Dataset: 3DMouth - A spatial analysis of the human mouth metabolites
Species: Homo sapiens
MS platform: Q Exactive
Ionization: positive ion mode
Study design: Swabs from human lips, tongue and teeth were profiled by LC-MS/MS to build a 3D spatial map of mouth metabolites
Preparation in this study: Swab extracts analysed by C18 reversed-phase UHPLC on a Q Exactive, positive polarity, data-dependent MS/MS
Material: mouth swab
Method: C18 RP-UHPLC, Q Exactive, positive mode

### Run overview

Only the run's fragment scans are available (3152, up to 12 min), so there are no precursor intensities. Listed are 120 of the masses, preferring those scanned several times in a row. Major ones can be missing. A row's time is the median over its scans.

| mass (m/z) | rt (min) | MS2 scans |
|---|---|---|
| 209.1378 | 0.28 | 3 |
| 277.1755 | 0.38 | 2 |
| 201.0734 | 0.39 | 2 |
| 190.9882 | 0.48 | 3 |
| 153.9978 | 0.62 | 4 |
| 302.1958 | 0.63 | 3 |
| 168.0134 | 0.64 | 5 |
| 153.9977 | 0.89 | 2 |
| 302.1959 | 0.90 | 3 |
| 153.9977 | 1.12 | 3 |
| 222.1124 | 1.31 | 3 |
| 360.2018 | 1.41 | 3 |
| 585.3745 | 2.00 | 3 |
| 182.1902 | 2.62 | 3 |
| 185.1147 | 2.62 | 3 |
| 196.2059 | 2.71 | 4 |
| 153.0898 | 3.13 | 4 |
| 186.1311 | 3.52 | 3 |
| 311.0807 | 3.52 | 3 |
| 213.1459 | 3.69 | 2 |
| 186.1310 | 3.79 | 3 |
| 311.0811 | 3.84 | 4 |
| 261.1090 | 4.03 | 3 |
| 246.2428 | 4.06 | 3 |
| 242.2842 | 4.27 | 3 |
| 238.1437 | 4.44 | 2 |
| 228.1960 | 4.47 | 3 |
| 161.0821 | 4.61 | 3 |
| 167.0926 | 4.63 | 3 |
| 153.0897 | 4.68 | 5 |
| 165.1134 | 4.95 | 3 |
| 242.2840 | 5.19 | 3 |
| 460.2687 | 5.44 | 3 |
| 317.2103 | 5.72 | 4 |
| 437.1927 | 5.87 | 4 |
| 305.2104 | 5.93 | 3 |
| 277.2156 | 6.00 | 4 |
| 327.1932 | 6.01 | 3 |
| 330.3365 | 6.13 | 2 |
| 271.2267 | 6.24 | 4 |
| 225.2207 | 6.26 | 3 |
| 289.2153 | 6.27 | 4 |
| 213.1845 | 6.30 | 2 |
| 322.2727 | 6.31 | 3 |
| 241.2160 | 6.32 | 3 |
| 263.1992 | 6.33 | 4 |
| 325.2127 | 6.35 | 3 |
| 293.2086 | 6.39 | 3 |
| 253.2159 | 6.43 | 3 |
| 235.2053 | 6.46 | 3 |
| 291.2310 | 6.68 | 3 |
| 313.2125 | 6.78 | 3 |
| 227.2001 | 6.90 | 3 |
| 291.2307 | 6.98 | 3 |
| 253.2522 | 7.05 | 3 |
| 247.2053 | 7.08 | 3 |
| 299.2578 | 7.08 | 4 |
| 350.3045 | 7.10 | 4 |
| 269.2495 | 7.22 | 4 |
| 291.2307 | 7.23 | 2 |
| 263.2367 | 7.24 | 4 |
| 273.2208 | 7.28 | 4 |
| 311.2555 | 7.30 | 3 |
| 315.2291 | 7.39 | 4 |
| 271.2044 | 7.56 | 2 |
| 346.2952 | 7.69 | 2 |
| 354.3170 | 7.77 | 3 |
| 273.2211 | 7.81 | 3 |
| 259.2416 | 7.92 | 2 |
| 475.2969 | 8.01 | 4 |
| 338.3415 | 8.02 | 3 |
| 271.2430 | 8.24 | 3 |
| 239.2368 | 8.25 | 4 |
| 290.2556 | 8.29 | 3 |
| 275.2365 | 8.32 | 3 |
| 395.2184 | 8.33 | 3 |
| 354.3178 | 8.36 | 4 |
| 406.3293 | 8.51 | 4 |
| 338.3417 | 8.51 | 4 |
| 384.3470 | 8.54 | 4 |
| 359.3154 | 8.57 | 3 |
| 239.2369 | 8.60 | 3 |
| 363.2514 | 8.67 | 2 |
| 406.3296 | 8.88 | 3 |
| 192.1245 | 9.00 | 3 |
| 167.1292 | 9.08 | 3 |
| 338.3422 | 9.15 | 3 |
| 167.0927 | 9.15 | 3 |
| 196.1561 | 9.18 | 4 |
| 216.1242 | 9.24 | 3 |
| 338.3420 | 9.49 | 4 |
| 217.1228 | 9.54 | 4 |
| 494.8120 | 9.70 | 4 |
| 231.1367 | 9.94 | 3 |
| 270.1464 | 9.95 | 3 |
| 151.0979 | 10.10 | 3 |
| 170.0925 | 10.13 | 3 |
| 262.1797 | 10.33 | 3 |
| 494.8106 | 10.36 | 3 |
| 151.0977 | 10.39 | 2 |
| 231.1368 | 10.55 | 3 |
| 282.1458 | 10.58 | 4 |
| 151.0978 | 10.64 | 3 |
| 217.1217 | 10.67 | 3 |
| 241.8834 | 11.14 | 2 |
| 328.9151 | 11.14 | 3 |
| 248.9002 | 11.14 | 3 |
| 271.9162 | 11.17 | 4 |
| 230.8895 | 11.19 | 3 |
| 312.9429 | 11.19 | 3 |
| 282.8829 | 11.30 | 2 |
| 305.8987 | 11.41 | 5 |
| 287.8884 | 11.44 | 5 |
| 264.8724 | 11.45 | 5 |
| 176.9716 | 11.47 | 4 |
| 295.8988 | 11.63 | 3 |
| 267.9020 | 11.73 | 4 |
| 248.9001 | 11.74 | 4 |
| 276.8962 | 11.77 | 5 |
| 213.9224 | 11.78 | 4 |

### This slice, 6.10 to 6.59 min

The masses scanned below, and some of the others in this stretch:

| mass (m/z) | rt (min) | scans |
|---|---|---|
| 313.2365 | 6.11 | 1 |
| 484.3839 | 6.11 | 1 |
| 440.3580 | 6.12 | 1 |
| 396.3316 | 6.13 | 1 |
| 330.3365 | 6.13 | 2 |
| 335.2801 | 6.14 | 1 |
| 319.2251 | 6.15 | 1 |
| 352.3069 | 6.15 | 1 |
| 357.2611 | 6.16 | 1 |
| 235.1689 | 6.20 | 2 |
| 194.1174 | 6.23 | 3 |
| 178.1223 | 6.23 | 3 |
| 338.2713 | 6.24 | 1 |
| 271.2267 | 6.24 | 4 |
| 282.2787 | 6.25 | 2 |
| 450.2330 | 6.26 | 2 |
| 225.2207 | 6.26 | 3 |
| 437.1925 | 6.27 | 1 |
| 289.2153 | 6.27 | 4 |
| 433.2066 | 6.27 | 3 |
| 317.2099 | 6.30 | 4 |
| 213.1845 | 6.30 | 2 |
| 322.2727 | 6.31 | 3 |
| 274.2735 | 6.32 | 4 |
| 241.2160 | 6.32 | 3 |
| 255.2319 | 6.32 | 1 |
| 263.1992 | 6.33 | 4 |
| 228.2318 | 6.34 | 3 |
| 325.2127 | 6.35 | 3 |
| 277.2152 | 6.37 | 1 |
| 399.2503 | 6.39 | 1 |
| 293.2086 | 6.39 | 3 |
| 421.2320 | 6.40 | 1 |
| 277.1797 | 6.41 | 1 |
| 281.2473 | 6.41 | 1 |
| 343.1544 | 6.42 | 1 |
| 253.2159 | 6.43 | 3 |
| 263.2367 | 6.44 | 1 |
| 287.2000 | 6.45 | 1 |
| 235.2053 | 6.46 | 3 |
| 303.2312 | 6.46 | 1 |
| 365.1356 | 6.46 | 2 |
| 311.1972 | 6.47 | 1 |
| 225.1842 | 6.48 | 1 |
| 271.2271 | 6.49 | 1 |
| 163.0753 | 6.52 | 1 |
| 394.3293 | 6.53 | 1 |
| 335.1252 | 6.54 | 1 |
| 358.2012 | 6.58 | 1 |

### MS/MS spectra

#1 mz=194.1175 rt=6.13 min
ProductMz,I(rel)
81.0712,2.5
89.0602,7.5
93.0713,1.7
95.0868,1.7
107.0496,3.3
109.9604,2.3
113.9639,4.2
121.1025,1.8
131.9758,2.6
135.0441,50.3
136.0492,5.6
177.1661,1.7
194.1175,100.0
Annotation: Composition C11H16NO2+; not identified further.
Annotated peaks: 81.0712 C6H9+ | 107.0496 C7H7O+ | 135.0441 C8H7O2+ | 194.1175 C11H16NO2+ (precursor)

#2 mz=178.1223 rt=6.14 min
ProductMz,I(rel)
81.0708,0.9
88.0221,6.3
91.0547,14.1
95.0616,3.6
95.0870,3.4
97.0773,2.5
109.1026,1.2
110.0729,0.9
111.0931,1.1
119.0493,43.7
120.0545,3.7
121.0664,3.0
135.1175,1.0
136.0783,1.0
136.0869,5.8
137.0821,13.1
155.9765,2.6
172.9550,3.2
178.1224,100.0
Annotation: Composition C11H16NO+; not identified further.
Annotated peaks: 91.0547 C7H7+ | 119.0493 C8H7O+ | 178.1224 C11H16NO+ (precursor)

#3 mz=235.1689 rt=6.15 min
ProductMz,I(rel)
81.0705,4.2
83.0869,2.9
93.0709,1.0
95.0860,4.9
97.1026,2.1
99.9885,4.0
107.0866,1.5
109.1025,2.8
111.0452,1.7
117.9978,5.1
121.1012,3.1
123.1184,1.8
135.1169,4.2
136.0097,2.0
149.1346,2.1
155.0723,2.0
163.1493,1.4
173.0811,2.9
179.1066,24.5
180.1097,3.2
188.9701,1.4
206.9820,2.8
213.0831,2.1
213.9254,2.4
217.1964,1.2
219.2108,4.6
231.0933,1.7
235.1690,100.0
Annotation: Composition C15H23O2+; not identified further.
Annotated peaks: 81.0705 C6H9+ | 95.0860 C7H11+ | 107.0866 C8H11+ | 109.1025 C8H13+ | 111.0452 C6H7O2+ | 121.1012 C9H13+ | 135.1169 C10H15+ | 163.1493 C12H19+ | 179.1066 C11H15O2+ | 235.1690 C15H23O2+ (precursor)

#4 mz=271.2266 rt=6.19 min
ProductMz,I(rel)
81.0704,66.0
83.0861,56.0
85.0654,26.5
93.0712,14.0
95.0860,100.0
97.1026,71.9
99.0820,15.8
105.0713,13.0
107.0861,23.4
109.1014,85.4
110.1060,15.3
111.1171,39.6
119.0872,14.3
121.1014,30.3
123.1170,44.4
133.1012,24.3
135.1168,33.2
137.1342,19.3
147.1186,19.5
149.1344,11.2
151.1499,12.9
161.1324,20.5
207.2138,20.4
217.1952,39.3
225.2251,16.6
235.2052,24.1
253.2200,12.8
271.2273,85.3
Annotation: Ion C16H31O3+, likely [M+H]+ of C16H30O3; structure open.
Annotated peaks: 81.0704 C6H9+ | 83.0861 C6H11+ | 85.0654 C5H9O+ | 93.0712 C7H9+ | 95.0860 C7H11+ | 107.0861 C8H11+ | 109.1014 C8H13+ | 111.1171 C8H15+ | 121.1014 C9H13+ | 123.1170 C9H15+ | 133.1012 C10H13+ | 135.1168 C10H15+ | 217.1952 C16H25+ | 271.2273 C16H31O3+ (precursor)

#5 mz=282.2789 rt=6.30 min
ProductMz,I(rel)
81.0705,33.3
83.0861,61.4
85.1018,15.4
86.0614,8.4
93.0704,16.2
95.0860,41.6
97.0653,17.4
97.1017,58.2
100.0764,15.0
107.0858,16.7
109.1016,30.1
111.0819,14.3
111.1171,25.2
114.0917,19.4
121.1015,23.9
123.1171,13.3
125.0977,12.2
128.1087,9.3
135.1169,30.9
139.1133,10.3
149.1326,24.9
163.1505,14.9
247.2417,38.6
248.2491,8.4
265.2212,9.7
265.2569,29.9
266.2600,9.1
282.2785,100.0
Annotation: C18H35NO, seen as [M+H]+: FA 18:1 amide. Compound class: fatty acid amide.
Annotated peaks: 81.0705 C6H9+ | 83.0861 C6H11+ | 85.1018 C6H13+ | 93.0704 C7H9+ | 95.0860 C7H11+ | 97.1017 C7H13+ | 100.0764 C5H10NO+ | 107.0858 C8H11+ | 109.1016 C8H13+ | 111.1171 C8H15+ | 114.0917 C6H12NO+ | 121.1015 C9H13+ | 123.1171 C9H15+ | 135.1169 C10H15+ | 149.1326 C11H17+ | 282.2785 C18H36NO+ (precursor)

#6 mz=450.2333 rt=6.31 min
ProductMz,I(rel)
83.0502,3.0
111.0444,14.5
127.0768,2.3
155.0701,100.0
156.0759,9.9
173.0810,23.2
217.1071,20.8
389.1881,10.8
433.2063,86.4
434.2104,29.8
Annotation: Tentatively Lactone G (AA-DEG), O=C1CCCCC(=O)OCCOCCO1 (C10H16O5, [2M+NH4]+). Another ion of the same compound would help confirm this.
Annotated peaks: 111.0444 C6H7O2+ | 155.0701 C8H11O3+ | 173.0810 C8H13O4+ | 217.1071 C10H17O5+

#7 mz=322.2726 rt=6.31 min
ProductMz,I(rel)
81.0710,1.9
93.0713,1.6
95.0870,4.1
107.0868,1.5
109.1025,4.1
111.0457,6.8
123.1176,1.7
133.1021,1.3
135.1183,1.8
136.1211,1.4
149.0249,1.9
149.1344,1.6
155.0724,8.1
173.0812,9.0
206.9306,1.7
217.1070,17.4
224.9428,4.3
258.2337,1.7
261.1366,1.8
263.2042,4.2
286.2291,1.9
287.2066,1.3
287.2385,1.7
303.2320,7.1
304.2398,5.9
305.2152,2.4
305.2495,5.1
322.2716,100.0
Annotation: No confident formula. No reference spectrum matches.

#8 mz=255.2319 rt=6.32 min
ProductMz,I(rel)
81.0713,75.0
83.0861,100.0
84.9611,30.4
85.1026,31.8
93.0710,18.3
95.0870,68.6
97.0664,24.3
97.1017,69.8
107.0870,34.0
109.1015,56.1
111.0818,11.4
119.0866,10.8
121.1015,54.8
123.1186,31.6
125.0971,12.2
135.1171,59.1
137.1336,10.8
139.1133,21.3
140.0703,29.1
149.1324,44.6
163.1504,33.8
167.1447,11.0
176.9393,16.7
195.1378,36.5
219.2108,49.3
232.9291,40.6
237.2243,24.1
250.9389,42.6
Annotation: Composition C16H31O2+; not identified further. A better scan would help confirm this.

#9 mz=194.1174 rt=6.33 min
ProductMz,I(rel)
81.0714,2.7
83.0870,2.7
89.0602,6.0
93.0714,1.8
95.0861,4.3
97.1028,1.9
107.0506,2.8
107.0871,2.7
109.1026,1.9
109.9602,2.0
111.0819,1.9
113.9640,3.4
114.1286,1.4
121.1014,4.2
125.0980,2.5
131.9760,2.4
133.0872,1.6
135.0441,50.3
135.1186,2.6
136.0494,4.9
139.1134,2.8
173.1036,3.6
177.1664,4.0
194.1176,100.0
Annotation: Best ion formula, uncertain: C11H16NO2+. A better scan would help confirm this.
Annotated peaks: 95.0861 C7H11+ | 121.1014 C9H13+ | 135.0441 C8H7O2+ | 194.1176 C11H16NO2+ (precursor)

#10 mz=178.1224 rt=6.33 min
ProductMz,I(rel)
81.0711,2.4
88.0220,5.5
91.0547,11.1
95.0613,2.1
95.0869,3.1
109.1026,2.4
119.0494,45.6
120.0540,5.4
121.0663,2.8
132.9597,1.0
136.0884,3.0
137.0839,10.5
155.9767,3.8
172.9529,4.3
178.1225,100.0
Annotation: Composition C11H16NO+; not identified further.
Annotated peaks: 81.0711 C6H9+ | 91.0547 C7H7+ | 119.0494 C8H7O+ | 137.0839 C8H11NO+• | 178.1225 C11H16NO+ (precursor)

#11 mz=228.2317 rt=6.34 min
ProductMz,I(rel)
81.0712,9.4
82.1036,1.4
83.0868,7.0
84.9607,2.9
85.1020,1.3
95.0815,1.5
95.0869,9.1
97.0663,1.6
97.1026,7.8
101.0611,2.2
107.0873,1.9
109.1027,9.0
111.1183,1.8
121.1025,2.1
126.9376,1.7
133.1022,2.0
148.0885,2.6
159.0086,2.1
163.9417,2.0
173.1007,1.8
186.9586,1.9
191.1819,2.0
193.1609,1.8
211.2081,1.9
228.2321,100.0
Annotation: Best ion formula, uncertain: C14H30NO+.

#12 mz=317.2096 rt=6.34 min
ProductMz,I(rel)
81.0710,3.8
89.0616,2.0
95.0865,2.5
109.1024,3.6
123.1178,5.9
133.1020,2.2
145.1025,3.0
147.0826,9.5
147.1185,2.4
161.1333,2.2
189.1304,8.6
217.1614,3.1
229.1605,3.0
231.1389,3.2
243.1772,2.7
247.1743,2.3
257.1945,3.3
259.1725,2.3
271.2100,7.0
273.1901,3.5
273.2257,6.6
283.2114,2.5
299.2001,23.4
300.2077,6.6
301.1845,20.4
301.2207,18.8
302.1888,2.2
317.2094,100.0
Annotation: Best ion formula, uncertain: C18H30NaO3+. Another ion of the same compound would help confirm this.

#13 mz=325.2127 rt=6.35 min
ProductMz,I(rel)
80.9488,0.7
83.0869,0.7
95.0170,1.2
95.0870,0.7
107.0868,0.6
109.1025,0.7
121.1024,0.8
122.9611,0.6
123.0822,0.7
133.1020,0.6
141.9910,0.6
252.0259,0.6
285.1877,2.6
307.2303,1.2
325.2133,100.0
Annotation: Composition C20H30NaO2+; not identified further. Another ion of the same compound would help confirm this.

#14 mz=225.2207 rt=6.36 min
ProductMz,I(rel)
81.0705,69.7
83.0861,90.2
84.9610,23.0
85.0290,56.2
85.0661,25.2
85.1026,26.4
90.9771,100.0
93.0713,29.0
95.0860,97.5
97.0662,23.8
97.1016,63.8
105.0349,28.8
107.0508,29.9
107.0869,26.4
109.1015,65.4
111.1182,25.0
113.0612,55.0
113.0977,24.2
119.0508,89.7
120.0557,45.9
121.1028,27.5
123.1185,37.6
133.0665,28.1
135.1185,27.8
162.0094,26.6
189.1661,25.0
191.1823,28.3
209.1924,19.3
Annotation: Composition C15H29O+; not identified further. A better scan would help confirm this.

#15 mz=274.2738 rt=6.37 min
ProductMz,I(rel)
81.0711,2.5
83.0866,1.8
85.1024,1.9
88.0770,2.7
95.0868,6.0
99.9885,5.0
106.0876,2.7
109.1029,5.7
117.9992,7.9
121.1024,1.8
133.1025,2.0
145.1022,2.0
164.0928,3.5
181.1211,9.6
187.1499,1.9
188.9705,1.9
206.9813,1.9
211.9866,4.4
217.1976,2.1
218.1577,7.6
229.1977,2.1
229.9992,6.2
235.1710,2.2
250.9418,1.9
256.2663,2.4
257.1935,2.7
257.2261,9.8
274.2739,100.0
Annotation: Best ion formula, uncertain: C16H36NO2+.

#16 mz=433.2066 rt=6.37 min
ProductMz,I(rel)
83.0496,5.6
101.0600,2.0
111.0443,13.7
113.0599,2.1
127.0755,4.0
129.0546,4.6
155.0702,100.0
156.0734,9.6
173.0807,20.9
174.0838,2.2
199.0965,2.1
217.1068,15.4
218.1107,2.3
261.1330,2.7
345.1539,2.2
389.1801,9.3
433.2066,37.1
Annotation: Tentatively 1,4,7,14,17,20-hexaoxacyclohexacosane-8,13,21,26-tetrone, O=C1CCCCC(=O)OCCOCCOC(=O)CCCCC(=O)OCCOCCO1 (C20H32O10, [M+H]+).
Structure candidates for C20H32O10 [M+H]+, most likely first: 1,4,7,14,17,20-hexaoxacyclohexacosane-8,13,21,26-tetrone, O=C1CCCCC(=O)OCCOCCOC(=O)CCCCC(=O)OCCOCCO1 (0.67) | other (0.33)
Annotated peaks: 83.0496 C5H7O+ | 111.0443 C6H7O2+ | 127.0755 C7H11O2+ | 129.0546 C6H9O3+ | 155.0702 C8H11O3+ | 173.0807 C8H13O4+ | 433.2066 C20H33O10+ (precursor)

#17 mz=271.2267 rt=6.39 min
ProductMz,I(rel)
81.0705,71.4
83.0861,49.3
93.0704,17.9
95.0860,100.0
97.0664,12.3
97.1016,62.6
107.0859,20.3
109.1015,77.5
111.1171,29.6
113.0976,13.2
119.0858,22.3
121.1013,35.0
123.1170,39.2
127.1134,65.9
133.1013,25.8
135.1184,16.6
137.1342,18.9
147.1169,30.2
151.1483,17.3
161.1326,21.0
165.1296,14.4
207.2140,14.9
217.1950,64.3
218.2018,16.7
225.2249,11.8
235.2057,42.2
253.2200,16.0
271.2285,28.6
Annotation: Level 3: related to the [M+H]+ ion of 12-Hydroxy lauric acid, O=C(O)CCCCCCCCCCCO, with +C4H6 (+54.0470 Da). So [M+H]+ of C16H30O3. The scaffold is a hypothesis.
Annotated peaks: 81.0705 C6H9+ | 83.0861 C6H11+ | 93.0704 C7H9+ | 95.0860 C7H11+ | 97.1016 C7H13+ | 107.0859 C8H11+ | 109.1015 C8H13+ | 111.1171 C8H15+ | 121.1013 C9H13+ | 123.1170 C9H15+ | 133.1013 C10H13+ | 147.1169 C11H15+ | 151.1483 C11H19+ | 217.1950 C16H25+ | 235.2057 C16H27O+ | 271.2285 C16H31O3+ (precursor)

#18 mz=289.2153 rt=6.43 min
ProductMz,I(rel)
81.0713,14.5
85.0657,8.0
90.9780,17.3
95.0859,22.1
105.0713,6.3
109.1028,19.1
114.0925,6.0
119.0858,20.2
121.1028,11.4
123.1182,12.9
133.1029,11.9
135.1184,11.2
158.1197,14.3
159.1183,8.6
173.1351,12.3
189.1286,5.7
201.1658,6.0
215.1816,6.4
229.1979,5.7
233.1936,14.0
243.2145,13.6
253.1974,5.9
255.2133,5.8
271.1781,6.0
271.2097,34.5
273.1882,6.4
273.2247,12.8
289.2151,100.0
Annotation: Fragments with one fitting formula: 119.0858 C9H11+, 95.0859 C7H11+, 85.0657 C5H9O+. No confident formula. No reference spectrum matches.

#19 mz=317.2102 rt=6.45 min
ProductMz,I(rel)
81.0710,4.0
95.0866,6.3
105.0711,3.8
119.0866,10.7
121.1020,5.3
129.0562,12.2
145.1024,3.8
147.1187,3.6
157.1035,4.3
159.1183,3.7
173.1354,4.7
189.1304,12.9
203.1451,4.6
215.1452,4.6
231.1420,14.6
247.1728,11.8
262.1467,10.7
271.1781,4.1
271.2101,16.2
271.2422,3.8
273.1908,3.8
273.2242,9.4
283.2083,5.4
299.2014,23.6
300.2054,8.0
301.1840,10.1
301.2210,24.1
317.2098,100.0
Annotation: Neutral losses: H2O to 299.2014. Fragments with one fitting formula: 121.1020 C9H13+, 119.0866 C9H11+. No confident formula. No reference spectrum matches.

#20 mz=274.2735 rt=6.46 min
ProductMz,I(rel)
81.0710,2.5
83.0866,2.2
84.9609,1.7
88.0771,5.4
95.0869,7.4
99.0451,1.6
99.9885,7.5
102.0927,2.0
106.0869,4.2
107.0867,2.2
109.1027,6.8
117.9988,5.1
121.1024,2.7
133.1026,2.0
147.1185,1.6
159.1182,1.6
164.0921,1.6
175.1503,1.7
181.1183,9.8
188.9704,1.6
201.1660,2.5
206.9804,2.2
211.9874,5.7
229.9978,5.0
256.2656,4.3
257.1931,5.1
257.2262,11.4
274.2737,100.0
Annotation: Best ion formula, uncertain: C16H36NO2+.

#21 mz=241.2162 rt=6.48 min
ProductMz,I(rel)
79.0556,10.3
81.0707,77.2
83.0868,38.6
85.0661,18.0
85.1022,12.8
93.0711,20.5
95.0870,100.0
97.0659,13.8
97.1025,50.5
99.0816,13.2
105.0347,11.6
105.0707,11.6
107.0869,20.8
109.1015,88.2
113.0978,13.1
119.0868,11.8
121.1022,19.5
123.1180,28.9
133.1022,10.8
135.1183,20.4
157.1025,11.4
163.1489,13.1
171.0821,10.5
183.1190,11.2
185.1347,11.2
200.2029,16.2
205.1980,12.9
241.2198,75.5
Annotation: Best ion formula, uncertain: C15H29O2+. Another ion of the same compound would help confirm this.
Annotated peaks: 81.0707 C6H9+ | 83.0868 C6H11+ | 85.1022 C6H13+ | 93.0711 C7H9+ | 97.0659 C6H9O+ | 97.1025 C7H13+ | 99.0816 C6H11O+ | 105.0707 C8H9+ | 107.0869 C8H11+ | 109.1015 C8H13+ | 119.0868 C9H11+ | 121.1022 C9H13+ | 123.1180 C9H15+ | 163.1489 C12H19+ | 241.2198 C15H29O2+ (precursor)

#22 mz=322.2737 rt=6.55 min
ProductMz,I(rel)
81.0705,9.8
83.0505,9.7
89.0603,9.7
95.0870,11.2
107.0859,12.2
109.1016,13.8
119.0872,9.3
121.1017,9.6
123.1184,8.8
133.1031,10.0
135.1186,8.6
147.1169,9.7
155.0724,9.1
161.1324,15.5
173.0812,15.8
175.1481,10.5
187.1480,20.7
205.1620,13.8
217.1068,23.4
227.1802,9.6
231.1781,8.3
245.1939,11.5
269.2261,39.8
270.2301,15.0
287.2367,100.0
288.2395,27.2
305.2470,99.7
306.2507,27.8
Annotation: Ion C20H36NO2+, likely [M+NH4]+ of C20H32O2; structure open.

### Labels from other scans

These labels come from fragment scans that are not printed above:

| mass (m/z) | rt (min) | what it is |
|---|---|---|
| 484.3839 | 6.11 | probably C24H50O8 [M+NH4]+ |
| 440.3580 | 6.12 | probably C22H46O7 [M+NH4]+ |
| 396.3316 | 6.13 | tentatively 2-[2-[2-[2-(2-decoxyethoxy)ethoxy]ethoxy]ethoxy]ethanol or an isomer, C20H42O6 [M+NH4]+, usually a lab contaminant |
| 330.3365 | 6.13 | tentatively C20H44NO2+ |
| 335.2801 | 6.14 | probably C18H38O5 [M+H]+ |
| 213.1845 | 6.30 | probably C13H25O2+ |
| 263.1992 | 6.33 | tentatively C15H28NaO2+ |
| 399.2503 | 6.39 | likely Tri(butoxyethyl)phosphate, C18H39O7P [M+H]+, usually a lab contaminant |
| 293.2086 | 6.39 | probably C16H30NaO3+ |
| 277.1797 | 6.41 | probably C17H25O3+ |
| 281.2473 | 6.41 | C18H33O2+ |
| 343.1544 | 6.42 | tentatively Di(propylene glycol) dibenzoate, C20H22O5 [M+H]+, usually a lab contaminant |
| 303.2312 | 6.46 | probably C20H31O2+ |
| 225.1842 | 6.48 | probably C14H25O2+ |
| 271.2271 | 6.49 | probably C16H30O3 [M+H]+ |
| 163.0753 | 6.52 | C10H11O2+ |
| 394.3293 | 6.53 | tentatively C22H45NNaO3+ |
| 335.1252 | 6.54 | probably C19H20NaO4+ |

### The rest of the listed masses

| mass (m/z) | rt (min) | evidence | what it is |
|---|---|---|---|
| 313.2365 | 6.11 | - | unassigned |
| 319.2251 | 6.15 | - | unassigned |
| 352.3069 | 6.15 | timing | probably [M+NH4]+ of the molecule that gives 335.2801 (C18H38O5) |
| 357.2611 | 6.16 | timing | probably [M+Na]+ of the molecule that gives 335.2801 (C18H38O5) |
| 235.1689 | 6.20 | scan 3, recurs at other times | C15H23O2+ (perhaps background, or a peak's tail) |
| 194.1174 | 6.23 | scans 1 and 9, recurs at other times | C11H16NO2+ (perhaps background, or a peak's tail) |
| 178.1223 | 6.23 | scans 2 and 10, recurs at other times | C11H16NO+ (perhaps background, or a peak's tail) |
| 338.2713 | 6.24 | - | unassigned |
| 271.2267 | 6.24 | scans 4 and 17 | probably C16H30O3 [M+H]+ |
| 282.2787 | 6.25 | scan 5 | putatively FA 18:1 amide, C18H35NO [M+H]+, usually a lab contaminant |
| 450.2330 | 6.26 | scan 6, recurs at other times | tentatively Lactone G (AA-DEG), C10H16O5 [2M+NH4]+, usually a lab contaminant (perhaps background, or a peak's tail) |
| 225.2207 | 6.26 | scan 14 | probably C15H29O+ |
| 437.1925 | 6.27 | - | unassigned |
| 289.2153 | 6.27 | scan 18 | unassigned |
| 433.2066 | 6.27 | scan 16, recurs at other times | tentatively 1,4,7,14,17,20-hexaoxacyclohexacosane-8,13,21,26-tetrone, C20H32O10 [M+H]+, usually a lab contaminant (perhaps background, or a peak's tail) |
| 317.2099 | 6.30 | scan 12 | tentatively C18H30NaO3+ |
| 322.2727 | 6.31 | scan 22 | probably C20H32O2 [M+NH4]+ |
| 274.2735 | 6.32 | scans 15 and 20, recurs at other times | tentatively C16H36NO2+ (perhaps background, or a peak's tail) |
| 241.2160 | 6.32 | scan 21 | tentatively C15H29O2+ |
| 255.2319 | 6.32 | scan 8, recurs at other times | probably C16H31O2+ (perhaps background, or a peak's tail) |
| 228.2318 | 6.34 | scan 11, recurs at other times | tentatively C14H30NO+ (perhaps background, or a peak's tail) |
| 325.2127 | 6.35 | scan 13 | probably C20H30NaO2+ |
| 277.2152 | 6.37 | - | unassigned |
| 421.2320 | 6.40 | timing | probably [M+Na]+ of the molecule that gives 399.2503 (likely Tri(butoxyethyl)phosphate), usually a lab contaminant |
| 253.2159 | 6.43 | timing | probably [M+H-H2O]+ of the molecule that gives 271.2271 (C16H30O3) |
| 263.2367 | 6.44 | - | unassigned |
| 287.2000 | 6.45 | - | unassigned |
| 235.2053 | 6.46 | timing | probably [M+H-2H2O]+ of the molecule that gives 271.2271 (C16H30O3) |
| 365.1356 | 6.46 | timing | probably [M+Na]+ of the molecule that gives 343.1544 (tentatively Di(propylene glycol) dibenzoate), usually a lab contaminant |
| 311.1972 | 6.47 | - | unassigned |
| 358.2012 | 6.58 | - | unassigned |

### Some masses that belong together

- At 6.14 min, 3 masses probably come from one molecule, C18H38O5: 335.2801 [M+H]+, 357.2611 [M+Na]+ and 352.3069 [M+NH4]+.
- At 6.39 min, 2 masses probably come from one molecule, likely Tri(butoxyethyl)phosphate (C18H39O7P), usually a lab contaminant: 399.2503 [M+H]+ and 421.2320 [M+Na]+.
- At 6.42 min, 2 masses probably come from one molecule, tentatively Di(propylene glycol) dibenzoate (C20H22O5), usually a lab contaminant: 343.1544 [M+H]+ and 365.1356 [M+Na]+.
- At 6.49 min, 3 masses probably come from one molecule, C16H30O3: 271.2271 [M+H]+, 253.2159 [M+H-H2O]+ and 235.2053 [M+H-2H2O]+.